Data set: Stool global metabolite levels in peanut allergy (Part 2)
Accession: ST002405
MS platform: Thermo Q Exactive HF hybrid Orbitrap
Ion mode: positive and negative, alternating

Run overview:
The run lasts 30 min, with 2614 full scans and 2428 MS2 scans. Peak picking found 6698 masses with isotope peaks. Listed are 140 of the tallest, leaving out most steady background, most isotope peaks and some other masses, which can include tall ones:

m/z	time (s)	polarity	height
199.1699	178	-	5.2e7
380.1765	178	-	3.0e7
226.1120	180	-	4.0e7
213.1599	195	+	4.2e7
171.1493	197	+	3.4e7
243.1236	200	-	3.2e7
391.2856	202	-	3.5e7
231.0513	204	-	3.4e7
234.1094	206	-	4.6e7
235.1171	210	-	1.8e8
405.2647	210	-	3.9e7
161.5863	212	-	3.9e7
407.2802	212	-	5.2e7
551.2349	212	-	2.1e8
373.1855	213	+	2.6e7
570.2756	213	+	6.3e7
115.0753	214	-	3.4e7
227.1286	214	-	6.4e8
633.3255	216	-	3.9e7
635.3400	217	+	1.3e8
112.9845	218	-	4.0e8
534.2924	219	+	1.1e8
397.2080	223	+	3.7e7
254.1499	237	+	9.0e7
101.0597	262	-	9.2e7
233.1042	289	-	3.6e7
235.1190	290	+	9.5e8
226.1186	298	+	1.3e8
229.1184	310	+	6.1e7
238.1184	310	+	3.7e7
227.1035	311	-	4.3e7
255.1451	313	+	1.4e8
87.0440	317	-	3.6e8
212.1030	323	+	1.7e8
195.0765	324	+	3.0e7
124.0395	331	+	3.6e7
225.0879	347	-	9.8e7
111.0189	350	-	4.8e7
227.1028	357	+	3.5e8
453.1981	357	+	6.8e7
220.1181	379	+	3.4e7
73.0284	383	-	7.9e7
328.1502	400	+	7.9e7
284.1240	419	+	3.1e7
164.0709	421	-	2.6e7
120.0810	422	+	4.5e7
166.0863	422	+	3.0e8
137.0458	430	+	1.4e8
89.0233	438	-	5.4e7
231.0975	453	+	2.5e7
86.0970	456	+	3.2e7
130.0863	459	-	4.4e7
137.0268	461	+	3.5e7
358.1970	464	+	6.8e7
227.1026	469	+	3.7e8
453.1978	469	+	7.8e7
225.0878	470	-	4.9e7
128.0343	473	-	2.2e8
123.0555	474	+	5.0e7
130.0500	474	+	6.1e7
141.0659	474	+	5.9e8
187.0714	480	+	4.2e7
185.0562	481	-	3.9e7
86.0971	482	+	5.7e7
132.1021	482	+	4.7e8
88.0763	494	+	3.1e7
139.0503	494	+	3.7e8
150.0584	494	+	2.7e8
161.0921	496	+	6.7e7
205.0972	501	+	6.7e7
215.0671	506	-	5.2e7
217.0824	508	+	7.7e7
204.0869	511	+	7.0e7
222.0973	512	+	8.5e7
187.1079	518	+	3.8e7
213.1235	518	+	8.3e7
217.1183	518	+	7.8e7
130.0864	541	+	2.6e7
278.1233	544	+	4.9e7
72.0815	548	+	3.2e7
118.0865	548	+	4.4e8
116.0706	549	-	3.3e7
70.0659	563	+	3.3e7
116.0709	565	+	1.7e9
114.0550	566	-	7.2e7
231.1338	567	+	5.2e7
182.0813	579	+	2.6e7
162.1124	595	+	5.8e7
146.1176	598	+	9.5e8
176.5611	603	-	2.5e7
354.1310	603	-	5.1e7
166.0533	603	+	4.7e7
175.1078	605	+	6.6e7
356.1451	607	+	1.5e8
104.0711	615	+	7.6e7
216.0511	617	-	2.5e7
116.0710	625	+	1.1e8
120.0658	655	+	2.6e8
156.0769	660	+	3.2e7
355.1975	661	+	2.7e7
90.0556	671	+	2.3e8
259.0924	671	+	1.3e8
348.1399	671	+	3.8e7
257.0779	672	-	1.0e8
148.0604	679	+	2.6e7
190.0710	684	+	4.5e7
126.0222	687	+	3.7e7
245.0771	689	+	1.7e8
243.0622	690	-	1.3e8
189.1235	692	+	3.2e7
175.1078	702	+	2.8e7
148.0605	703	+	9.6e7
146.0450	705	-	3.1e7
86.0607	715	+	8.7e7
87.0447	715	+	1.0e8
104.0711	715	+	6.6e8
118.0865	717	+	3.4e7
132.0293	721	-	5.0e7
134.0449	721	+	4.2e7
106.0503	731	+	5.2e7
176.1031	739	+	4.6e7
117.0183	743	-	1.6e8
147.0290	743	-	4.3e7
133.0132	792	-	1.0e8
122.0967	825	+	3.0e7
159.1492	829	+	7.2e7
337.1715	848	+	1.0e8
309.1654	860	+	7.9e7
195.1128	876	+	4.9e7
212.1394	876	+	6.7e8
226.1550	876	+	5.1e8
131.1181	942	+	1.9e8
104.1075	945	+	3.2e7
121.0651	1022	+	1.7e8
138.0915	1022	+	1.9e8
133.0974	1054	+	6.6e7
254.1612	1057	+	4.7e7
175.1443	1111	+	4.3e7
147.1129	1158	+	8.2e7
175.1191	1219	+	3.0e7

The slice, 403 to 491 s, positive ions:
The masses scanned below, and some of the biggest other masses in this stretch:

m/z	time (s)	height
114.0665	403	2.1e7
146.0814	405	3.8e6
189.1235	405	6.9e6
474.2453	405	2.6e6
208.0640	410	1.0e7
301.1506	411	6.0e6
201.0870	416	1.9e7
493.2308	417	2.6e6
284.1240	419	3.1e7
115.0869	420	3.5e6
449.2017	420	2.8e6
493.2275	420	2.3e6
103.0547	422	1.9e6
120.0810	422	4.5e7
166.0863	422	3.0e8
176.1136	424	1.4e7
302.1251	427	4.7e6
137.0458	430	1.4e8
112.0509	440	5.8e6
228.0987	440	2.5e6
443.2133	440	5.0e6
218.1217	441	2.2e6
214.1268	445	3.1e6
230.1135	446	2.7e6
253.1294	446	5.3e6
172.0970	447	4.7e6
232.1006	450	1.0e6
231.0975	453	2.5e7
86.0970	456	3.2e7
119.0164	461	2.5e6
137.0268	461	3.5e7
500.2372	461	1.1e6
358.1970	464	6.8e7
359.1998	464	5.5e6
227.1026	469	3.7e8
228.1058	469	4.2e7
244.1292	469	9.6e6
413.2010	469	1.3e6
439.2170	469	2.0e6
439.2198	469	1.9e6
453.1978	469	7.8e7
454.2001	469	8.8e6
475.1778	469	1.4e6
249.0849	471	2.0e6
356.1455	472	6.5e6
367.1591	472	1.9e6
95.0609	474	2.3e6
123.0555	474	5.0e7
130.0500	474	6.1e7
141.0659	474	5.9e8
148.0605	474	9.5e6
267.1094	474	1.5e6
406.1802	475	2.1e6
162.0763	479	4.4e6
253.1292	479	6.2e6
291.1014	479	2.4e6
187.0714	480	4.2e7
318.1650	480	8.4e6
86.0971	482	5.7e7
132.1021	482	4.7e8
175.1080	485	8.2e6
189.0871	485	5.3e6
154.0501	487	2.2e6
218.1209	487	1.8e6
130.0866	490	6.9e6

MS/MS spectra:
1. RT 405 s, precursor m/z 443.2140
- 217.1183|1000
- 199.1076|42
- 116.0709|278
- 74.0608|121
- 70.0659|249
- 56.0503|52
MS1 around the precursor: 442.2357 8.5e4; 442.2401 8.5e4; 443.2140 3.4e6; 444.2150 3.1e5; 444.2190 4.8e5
Likely formula C19H30N4O8 ([M+H]+, ion C19H31N4O8+).
Assigned peaks:
  217.1183 C9H17N2O4+
  199.1076 C9H15N2O3+
  116.0709 C5H10NO2+
  74.0608 C3H8NO+
  70.0659 C4H8N+
  56.0503 C3H6N+

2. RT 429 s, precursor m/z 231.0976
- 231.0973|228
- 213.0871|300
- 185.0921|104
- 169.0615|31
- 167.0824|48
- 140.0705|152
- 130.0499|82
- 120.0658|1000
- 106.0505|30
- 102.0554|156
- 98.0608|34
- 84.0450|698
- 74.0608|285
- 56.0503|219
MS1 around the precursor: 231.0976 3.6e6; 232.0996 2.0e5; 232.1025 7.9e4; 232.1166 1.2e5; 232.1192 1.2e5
Composition C9H15N2O5+; not identified further. Likely class: Carboxylic acids and derivatives.
Assigned peaks:
  231.0973 C9H15N2O5+ precursor
  213.0871 C9H13N2O4+ (loss of H2O)
  185.0921 C8H13N2O3+ (loss of CH2O2)
  167.0824 C8H11N2O2+ (loss of CH2O2 + H2O)
  140.0705 C7H10NO2+ (loss of C2H5NO3)
  130.0499 C5H8NO3+ (loss of C4H7NO2)
  120.0658 C4H10NO3+ (loss of C5H5NO2)
  102.0554 C4H8NO2+ (loss of C5H7NO3)
  84.0450 C4H6NO+ (loss of C5H9NO4)
  74.0608 C3H8NO+ (loss of C6H7NO4)
  56.0503 C3H6N+ (loss of C6H9NO5)
Candidates, with the chance of each:
  25% CC(O)C(NC(=O)C1CCC(=O)N1)C(=O)O as [M+H]+
  20% Glu-Thr, CC(O)C(NC(=O)C(N)CCC(=O)O)C(=O)O as [M+H-H2O]+
  4% gamma-glutamylthreonine, CC(O)C(NC(=O)CCC(N)C(=O)O)C(=O)O as [M+H-H2O]+
  51% something else

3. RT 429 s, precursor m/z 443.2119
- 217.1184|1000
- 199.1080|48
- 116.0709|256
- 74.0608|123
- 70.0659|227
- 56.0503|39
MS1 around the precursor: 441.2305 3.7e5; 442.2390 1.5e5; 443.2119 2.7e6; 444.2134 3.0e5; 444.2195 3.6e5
Likely formula C19H30N4O8 ([M+H]+, ion C19H31N4O8+).
Assigned peaks:
  217.1184 C9H17N2O4+
  199.1080 C9H15N2O3+
  116.0709 C5H10NO2+
  74.0608 C3H8NO+
  70.0659 C4H8N+

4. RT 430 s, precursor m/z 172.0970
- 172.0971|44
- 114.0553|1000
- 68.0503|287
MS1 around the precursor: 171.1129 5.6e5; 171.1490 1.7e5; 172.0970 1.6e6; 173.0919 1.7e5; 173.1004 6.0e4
Likely formula C8H13NO3 ([M+H]+, ion C8H14NO3+). Likely class: Carboxylic acids and derivatives.
Assigned peaks:
  172.0971 C8H14NO3+ precursor
  114.0553 C5H8NO2+ (loss of C3H6O)
  68.0503 C4H6N+ (loss of C4H8O3)
Candidates for C8H13NO3 [M+H]+, with the chance of each:
  22% CC(=O)CC1CCC(C(=O)O)N1 (in silico)
  78% something else

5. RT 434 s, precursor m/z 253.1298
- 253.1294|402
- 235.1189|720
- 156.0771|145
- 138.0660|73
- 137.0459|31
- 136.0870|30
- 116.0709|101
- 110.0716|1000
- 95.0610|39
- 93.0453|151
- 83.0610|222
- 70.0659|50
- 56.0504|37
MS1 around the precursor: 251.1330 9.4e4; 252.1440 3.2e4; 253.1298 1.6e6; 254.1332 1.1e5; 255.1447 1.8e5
Tentatively Histidylproline, NC(Cc1c[nH]cn1)C(=O)N1CCCC1C(=O)O or a related isomer (C11H16N4O3, [M+H]+). Likely class: Carboxylic acids and derivatives.
Assigned peaks:
  253.1294 C11H17N4O3+ precursor
  235.1189 C11H15N4O2+ (loss of H2O)
  156.0771 C6H10N3O2+ (loss of C5H7NO)
  138.0660 C6H8N3O+ (loss of C5H9NO2)
  116.0709 C5H10NO2+ (loss of C6H7N3O)
  110.0716 C5H8N3+ (loss of C6H9NO3)
  93.0453 C5H5N2+ (loss of C6H12N2O3)
  83.0610 C4H7N2+ (loss of C7H10N2O3)
  70.0659 C4H8N+ (loss of C7H9N3O3)

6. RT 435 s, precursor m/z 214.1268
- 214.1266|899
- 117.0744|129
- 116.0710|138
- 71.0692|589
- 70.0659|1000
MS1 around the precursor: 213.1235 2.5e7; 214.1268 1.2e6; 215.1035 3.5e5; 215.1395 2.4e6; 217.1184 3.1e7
Best ion formula, uncertain: C10H17N2O3+. Likely class: Carboxylic acids and derivatives. The selected precursor is its M+1 isotope peak.

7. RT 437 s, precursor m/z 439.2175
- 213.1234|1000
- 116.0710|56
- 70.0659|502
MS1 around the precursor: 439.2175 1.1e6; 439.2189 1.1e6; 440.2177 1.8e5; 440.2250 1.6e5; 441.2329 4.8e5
Likely formula C20H30N4O7 ([M+H]+, ion C20H31N4O7+).
Assigned peaks:
  213.1234 C10H17N2O3+
  116.0710 C5H10NO2+
  70.0659 C4H8N+
Candidates for C20H30N4O7 [M+H]+, with the chance of each:
  11% O=C(O)CCC(NC(=O)C1CCCN1)C(=O)N1CCCC1C(=O)N1CCCC1C(=O)O (in silico)
  8% NC(CCC(=O)O)C(=O)N1CCCC1C(=O)N1CCCC1C(=O)N1CCCC1C(=O)O (in silico)
  81% something else

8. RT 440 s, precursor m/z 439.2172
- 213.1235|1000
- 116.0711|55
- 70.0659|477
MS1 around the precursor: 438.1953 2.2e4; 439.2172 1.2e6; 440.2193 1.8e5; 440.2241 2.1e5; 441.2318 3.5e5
Likely formula C20H30N4O7 ([M+H]+, ion C20H31N4O7+).
Assigned peaks:
  213.1235 C10H17N2O3+
  116.0711 C5H10NO2+
  70.0659 C4H8N+
Candidates for C20H30N4O7 [M+H]+, with the chance of each:
  11% O=C(O)CCC(NC(=O)C1CCCN1)C(=O)N1CCCC1C(=O)N1CCCC1C(=O)O (in silico)
  8% NC(CCC(=O)O)C(=O)N1CCCC1C(=O)N1CCCC1C(=O)N1CCCC1C(=O)O (in silico)
  81% something else

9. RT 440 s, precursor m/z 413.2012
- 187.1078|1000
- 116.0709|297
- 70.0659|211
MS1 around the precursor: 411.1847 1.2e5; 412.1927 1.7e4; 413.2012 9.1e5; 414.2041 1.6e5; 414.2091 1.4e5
Fragments with one fitting formula: 116.0709 C5H10NO2+, 70.0659 C4H8N+.

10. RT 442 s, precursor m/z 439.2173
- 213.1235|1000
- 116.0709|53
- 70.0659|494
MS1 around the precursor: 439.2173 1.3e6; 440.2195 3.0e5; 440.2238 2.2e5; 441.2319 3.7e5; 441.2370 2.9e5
Likely formula C20H30N4O7 ([M+H]+, ion C20H31N4O7+).
Assigned peaks:
  213.1235 C10H17N2O3+
  116.0709 C5H10NO2+
  70.0659 C4H8N+
Candidates for C20H30N4O7 [M+H]+, with the chance of each:
  11% O=C(O)CCC(NC(=O)C1CCCN1)C(=O)N1CCCC1C(=O)N1CCCC1C(=O)O (in silico)
  8% NC(CCC(=O)O)C(=O)N1CCCC1C(=O)N1CCCC1C(=O)N1CCCC1C(=O)O (in silico)
  81% something else

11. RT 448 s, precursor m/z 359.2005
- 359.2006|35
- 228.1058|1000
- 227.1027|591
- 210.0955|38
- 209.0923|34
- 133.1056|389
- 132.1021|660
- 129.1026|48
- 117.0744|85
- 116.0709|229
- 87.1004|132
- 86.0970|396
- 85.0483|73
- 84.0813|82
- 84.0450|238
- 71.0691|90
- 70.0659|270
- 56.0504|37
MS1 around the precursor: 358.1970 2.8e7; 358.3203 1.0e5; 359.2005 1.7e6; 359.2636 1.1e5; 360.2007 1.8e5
Likely formula C16H27N3O6 ([M+H]+, ion C16H28N3O6+). Likely class: Carboxylic acids and derivatives. The selected precursor is its M+1 isotope peak.

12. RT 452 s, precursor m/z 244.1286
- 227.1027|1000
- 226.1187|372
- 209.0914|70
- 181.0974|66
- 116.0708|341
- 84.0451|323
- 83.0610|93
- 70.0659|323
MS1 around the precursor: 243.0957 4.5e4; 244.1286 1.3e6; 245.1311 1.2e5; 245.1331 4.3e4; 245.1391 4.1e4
Tentatively glutaminylproline, NC(=O)CCC(N)C(=O)N1CCCC1C(=O)O or a related isomer (C10H17N3O4, [M+H]+). Likely class: Carboxylic acids and derivatives.
Assigned peaks:
  227.1027 C10H15N2O4+ (loss of NH3)
  226.1187 C10H16N3O3+ (loss of H2O)
  181.0974 C9H13N2O2+ (loss of CH5NO2)
  116.0708 C5H10NO2+ (loss of C5H8N2O2)
  84.0451 C4H6NO+ (loss of C6H12N2O3)
  83.0610 C4H7N2+ (loss of C6H11NO4)
  70.0659 C4H8N+ (loss of C6H10N2O4)
Candidates for C10H17N3O4 [M+H]+, with the chance of each:
  39% glutaminylproline, NC(=O)CCC(N)C(=O)N1CCCC1C(=O)O
  61% something else

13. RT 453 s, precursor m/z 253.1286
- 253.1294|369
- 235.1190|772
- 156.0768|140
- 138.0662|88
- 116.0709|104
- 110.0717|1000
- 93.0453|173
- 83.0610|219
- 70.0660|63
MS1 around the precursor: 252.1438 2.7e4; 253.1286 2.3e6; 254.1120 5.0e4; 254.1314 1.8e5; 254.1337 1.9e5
Tentatively Histidylproline, NC(Cc1c[nH]cn1)C(=O)N1CCCC1C(=O)O or a related isomer (C11H16N4O3, [M+H]+). Likely class: Carboxylic acids and derivatives.
Assigned peaks:
  253.1294 C11H17N4O3+ precursor
  235.1190 C11H15N4O2+ (loss of H2O)
  156.0768 C6H10N3O2+ (loss of C5H7NO)
  138.0662 C6H8N3O+ (loss of C5H9NO2)
  116.0709 C5H10NO2+ (loss of C6H7N3O)
  110.0717 C5H8N3+ (loss of C6H9NO3)
  93.0453 C5H5N2+ (loss of C6H12N2O3)
  83.0610 C4H7N2+ (loss of C7H10N2O3)
  70.0660 C4H8N+ (loss of C7H9N3O3)

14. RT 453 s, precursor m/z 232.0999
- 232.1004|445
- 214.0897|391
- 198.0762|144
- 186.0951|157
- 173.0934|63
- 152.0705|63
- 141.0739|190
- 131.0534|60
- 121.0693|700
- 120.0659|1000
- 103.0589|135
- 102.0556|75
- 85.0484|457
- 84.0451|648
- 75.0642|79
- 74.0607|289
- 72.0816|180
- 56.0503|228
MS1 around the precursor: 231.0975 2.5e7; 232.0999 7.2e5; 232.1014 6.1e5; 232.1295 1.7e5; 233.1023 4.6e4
Mass differences fit H2O to 214.0897. Fragments with one fitting formula: 120.0659 C4H10NO3+, 102.0556 C4H8NO2+, 84.0451 C4H6NO+, 74.0607 C3H8NO+, 72.0816 C4H10N+. The spectrum may be mixed.

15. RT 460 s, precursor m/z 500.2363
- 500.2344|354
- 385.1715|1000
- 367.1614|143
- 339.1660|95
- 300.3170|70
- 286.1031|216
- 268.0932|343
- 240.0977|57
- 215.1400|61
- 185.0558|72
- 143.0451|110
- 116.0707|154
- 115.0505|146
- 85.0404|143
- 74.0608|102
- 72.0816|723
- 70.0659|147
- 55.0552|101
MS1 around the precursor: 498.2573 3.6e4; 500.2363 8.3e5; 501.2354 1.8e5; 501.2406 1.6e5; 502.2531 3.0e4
Best ion formula, uncertain: C21H34N5O9+.
Assigned peaks:
  500.2344 C21H34N5O9+ precursor
  385.1715 C16H25N4O7+ (loss of C5H9NO2)
  367.1614 C16H23N4O6+ (loss of C5H11NO3)
  286.1031 C11H16N3O6+
  268.0932 C11H14N3O5+
  240.0977 C10H14N3O4+
  215.1400 C10H19N2O3+
  185.0558 C7H9N2O4+
  143.0451 C5H7N2O3+
  116.0707 C5H10NO2+
  115.0505 C4H7N2O2+
  85.0404 C3H5N2O+
  74.0608 C3H8NO+
  72.0816 C4H10N+
  70.0659 C4H8N+
  55.0552 C4H7+

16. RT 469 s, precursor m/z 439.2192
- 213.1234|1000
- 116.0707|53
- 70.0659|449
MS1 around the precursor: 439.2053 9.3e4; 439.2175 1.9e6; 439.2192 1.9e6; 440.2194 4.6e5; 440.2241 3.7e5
Likely formula C20H30N4O7 ([M+H]+, ion C20H31N4O7+). The spectrum may be mixed.
Assigned peaks:
  213.1234 C10H17N2O3+
  116.0707 C5H10NO2+
  70.0659 C4H8N+
Candidates for C20H30N4O7 [M+H]+, with the chance of each:
  11% O=C(O)CCC(NC(=O)C1CCCN1)C(=O)N1CCCC1C(=O)N1CCCC1C(=O)O (in silico)
  8% NC(CCC(=O)O)C(=O)N1CCCC1C(=O)N1CCCC1C(=O)N1CCCC1C(=O)O (in silico)
  81% something else

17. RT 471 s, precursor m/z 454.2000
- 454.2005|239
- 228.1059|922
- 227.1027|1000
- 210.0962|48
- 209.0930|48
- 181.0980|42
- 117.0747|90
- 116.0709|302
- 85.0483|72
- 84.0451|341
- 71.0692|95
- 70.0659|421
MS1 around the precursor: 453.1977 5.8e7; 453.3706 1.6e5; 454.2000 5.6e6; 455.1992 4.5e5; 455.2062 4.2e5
Best ion formula, uncertain: C20H29N4O8+. The selected precursor is its M+1 isotope peak.

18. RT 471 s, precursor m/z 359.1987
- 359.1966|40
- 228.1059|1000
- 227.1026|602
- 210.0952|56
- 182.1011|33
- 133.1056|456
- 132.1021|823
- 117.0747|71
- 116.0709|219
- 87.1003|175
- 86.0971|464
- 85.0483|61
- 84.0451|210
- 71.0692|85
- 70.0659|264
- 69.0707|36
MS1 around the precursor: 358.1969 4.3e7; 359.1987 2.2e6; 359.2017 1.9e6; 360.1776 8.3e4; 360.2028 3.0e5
Fragments with one fitting formula: 132.1021 C6H14NO2+, 116.0709 C5H10NO2+, 86.0971 C5H12N+, 84.0451 C4H6NO+, 70.0659 C4H8N+. Formula candidates: C17H31N2O4S+ 0.15.

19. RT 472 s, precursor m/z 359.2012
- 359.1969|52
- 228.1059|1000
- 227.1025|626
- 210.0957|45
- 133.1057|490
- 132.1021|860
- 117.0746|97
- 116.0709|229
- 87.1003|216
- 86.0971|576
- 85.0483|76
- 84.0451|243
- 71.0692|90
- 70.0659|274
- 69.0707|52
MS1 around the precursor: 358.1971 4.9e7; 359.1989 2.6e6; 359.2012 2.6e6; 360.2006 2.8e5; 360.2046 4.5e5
Likely formula C16H27N3O6 ([M+H]+, ion C16H28N3O6+). The selected precursor is its M+1 isotope peak.

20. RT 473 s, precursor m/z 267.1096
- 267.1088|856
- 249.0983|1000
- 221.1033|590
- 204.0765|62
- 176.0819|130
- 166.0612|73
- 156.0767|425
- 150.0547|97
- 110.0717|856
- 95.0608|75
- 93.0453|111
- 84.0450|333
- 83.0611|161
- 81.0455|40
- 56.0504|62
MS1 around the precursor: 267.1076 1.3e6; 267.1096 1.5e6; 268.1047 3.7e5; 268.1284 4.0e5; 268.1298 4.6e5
Tentatively O=C1CCC(C(=O)NC(Cc2cnc[nH]2)C(=O)O)N1 or a related isomer (C11H14N4O4, [M+H]+). Likely class: Carboxylic acids and derivatives.
Assigned peaks:
  267.1088 C11H15N4O4+ precursor
  249.0983 C11H13N4O3+ (loss of H2O)
  221.1033 C10H13N4O2+ (loss of CH2O2)
  204.0765 C10H10N3O2+ (loss of CH5NO2)
  176.0819 C9H10N3O+ (loss of C2H5NO3)
  166.0612 C7H8N3O2+ (loss of C4H7NO2)
  156.0767 C6H10N3O2+ (loss of C5H5NO2)
  150.0547 C8H8NO2+ (loss of C3H7N3O2)
  110.0717 C5H8N3+ (loss of C6H7NO4)
  95.0608 C5H7N2+ (loss of C6H8N2O4)
  93.0453 C5H5N2+ (loss of C6H10N2O4)
  84.0450 C4H6NO+ (loss of C7H9N3O3)
  83.0611 C4H7N2+ (loss of C7H8N2O4)
  56.0504 C3H6N+
Candidates for C11H14N4O4 [M+H]+, with the chance of each:
  37% O=C1CCC(C(=O)NC(Cc2cnc[nH]2)C(=O)O)N1
  63% something else

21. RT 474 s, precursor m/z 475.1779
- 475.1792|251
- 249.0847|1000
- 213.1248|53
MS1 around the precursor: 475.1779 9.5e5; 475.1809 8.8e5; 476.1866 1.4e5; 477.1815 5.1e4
Best ion formula, uncertain: C20H28N4NaO8+. This ion alone may not settle the call.
Assigned peaks:
  475.1792 C20H28N4NaO8+ precursor
  249.0847 C10H14N2NaO4+
  213.1248 C13H18NaO+

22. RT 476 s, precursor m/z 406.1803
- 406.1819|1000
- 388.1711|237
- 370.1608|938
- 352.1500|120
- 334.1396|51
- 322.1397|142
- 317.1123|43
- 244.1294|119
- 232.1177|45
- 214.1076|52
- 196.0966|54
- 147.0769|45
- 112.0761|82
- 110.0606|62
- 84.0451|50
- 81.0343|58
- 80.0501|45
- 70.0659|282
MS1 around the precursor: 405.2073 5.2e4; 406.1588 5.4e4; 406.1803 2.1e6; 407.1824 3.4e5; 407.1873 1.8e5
Mass differences fit H2O to 388.1711, 3 H2O to 352.1500. Fragments with one fitting formula: 112.0761 C6H10NO+, 110.0606 C6H8NO+, 84.0451 C4H6NO+, 81.0343 C5H5O+, 70.0659 C4H8N+.

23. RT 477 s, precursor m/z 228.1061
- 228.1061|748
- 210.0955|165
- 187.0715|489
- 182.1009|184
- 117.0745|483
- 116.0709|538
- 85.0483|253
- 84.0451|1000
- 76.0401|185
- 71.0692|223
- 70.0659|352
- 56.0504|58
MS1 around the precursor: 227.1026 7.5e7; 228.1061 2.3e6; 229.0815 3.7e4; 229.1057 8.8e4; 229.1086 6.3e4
Tentatively PyroGlu-Pro, O=C1CCC(C(=O)N2CCCC2C(=O)O)N1 or a related isomer (C10H14N2O4, [M+H]+). Likely class: Carboxylic acids and derivatives. The selected precursor is its M+1 isotope peak.

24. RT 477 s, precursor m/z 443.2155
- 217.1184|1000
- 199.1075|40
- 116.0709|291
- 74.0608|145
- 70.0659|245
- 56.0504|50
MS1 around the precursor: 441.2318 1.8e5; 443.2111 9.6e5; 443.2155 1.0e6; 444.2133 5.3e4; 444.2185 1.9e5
Likely formula C19H30N4O8 ([M+H]+, ion C19H31N4O8+).
Assigned peaks:
  217.1184 C9H17N2O4+
  199.1075 C9H15N2O3+
  116.0709 C5H10NO2+
  74.0608 C3H8NO+
  70.0659 C4H8N+
  56.0504 C3H6N+

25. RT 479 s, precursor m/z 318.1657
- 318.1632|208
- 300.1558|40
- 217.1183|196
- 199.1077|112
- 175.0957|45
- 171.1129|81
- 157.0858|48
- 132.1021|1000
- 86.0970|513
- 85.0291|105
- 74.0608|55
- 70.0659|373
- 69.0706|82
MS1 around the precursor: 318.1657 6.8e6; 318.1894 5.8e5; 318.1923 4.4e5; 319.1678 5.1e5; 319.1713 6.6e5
Likely formula C13H23N3O6 ([M+H]+, ion C13H24N3O6+). The call may need more than this one scan.
Assigned peaks:
  318.1632 C13H24N3O6+ precursor
  300.1558 C13H22N3O5+ (loss of H2O)
  217.1183 C9H17N2O4+ (loss of C4H7NO2)
  199.1077 C9H15N2O3+ (loss of C4H9NO3)
  171.1129 C8H15N2O2+ (loss of C5H9NO4)
  157.0858 C8H13O3+ (loss of C5H11N3O3)
  132.1021 C6H14NO2+ (loss of C7H10N2O4)
  86.0970 C5H12N+
  85.0291 C4H5O2+
  74.0608 C3H8NO+
  70.0659 C4H8N+
  69.0706 C5H9+

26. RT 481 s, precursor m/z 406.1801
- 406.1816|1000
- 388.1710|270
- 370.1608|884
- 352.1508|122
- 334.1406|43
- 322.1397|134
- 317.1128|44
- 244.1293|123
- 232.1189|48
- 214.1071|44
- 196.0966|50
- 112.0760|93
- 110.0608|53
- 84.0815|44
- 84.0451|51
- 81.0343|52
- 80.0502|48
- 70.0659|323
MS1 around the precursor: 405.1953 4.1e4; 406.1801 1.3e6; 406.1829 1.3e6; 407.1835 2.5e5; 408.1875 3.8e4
Mass differences fit H2O to 388.1710. Fragments with one fitting formula: 112.0760 C6H10NO+, 110.0608 C6H8NO+, 84.0815 C5H10N+, 84.0451 C4H6NO+, 81.0343 C5H5O+, 80.0502 C5H6N+, 70.0659 C4H8N+.

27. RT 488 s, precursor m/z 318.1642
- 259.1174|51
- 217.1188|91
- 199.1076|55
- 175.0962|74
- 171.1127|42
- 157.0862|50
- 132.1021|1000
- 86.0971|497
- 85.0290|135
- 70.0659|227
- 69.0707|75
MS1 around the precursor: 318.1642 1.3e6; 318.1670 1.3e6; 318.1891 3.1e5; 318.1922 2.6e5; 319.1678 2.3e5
Fragments with one fitting formula: 132.1021 C6H14NO2+, 86.0971 C5H12N+, 85.0290 C4H5O2+, 70.0659 C4H8N+. The spectrum may be mixed.

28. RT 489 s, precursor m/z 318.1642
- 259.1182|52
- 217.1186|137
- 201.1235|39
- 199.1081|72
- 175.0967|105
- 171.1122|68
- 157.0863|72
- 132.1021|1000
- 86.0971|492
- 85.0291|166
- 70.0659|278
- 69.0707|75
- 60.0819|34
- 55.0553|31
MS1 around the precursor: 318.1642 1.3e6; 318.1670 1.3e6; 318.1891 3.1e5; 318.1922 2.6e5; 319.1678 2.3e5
Fragments with one fitting formula: 132.1021 C6H14NO2+, 86.0971 C5H12N+, 85.0291 C4H5O2+, 70.0659 C4H8N+. The spectrum may be mixed.

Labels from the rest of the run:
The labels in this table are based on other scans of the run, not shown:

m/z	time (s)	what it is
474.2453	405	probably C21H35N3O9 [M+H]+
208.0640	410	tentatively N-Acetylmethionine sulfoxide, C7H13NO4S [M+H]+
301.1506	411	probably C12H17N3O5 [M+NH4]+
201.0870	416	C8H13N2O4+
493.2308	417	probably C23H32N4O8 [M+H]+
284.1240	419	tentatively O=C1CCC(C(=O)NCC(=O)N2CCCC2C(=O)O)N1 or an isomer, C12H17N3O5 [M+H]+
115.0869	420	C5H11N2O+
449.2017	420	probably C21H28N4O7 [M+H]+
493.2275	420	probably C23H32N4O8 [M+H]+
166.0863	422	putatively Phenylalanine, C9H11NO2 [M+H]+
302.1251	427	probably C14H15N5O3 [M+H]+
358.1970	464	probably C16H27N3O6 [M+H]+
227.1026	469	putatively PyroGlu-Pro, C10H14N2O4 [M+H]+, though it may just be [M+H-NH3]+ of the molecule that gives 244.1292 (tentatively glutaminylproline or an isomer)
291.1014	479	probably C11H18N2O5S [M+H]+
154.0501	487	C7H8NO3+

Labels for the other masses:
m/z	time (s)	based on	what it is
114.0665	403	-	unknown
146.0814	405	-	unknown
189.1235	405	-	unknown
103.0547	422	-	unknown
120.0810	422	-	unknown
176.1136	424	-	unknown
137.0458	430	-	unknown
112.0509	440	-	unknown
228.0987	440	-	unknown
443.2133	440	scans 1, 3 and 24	probably C19H30N4O8 [M+H]+
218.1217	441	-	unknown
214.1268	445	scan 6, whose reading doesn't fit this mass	unknown
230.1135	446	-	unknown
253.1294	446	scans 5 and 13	tentatively Histidylproline or an isomer, C11H16N4O3 [M+H]+
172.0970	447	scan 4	probably C8H13NO3 [M+H]+
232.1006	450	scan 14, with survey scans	probably an isotope peak of 231.0975
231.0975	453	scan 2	C9H15N2O5+
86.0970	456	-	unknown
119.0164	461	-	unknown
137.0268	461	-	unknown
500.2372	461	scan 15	tentatively C21H34N5O9+
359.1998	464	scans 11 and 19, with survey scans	probably an isotope peak of 358.1970
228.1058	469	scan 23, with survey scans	probably an isotope peak of 227.1026
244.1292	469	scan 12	tentatively glutaminylproline or an isomer, C10H17N3O4 [M+H]+
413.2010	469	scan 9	unknown
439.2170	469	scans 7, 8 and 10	probably C20H30N4O7 [M+H]+
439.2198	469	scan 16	probably C20H30N4O7 [M+H]+ (the spectrum may be mixed)
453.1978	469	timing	probably [2M+H]+ of the molecule that gives 227.1026 (putatively PyroGlu-Pro)
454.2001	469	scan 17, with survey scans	probably an isotope peak of 453.1978
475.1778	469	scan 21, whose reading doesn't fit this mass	unknown
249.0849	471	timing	probably [M+Na]+ of the molecule that gives 227.1026 (putatively PyroGlu-Pro)
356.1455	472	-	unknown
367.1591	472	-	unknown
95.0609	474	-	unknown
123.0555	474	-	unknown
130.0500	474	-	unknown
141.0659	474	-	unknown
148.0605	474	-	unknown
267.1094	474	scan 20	tentatively O=C1CCC(C(=O)NC(Cc2cnc[nH]2)C(=O)O)N1 or an isomer, C11H14N4O4 [M+H]+
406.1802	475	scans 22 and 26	unknown
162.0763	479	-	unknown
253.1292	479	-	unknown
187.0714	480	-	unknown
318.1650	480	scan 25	probably C13H23N3O6 [M+H]+
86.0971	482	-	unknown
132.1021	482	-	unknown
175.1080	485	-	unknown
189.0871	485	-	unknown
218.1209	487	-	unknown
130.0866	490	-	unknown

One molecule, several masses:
- At 469 s, 3 masses probably come from one molecule, putatively PyroGlu-Pro (C10H14N2O4): 227.1026 [M+H]+, 249.0849 [M+Na]+ and 453.1978 [2M+H]+.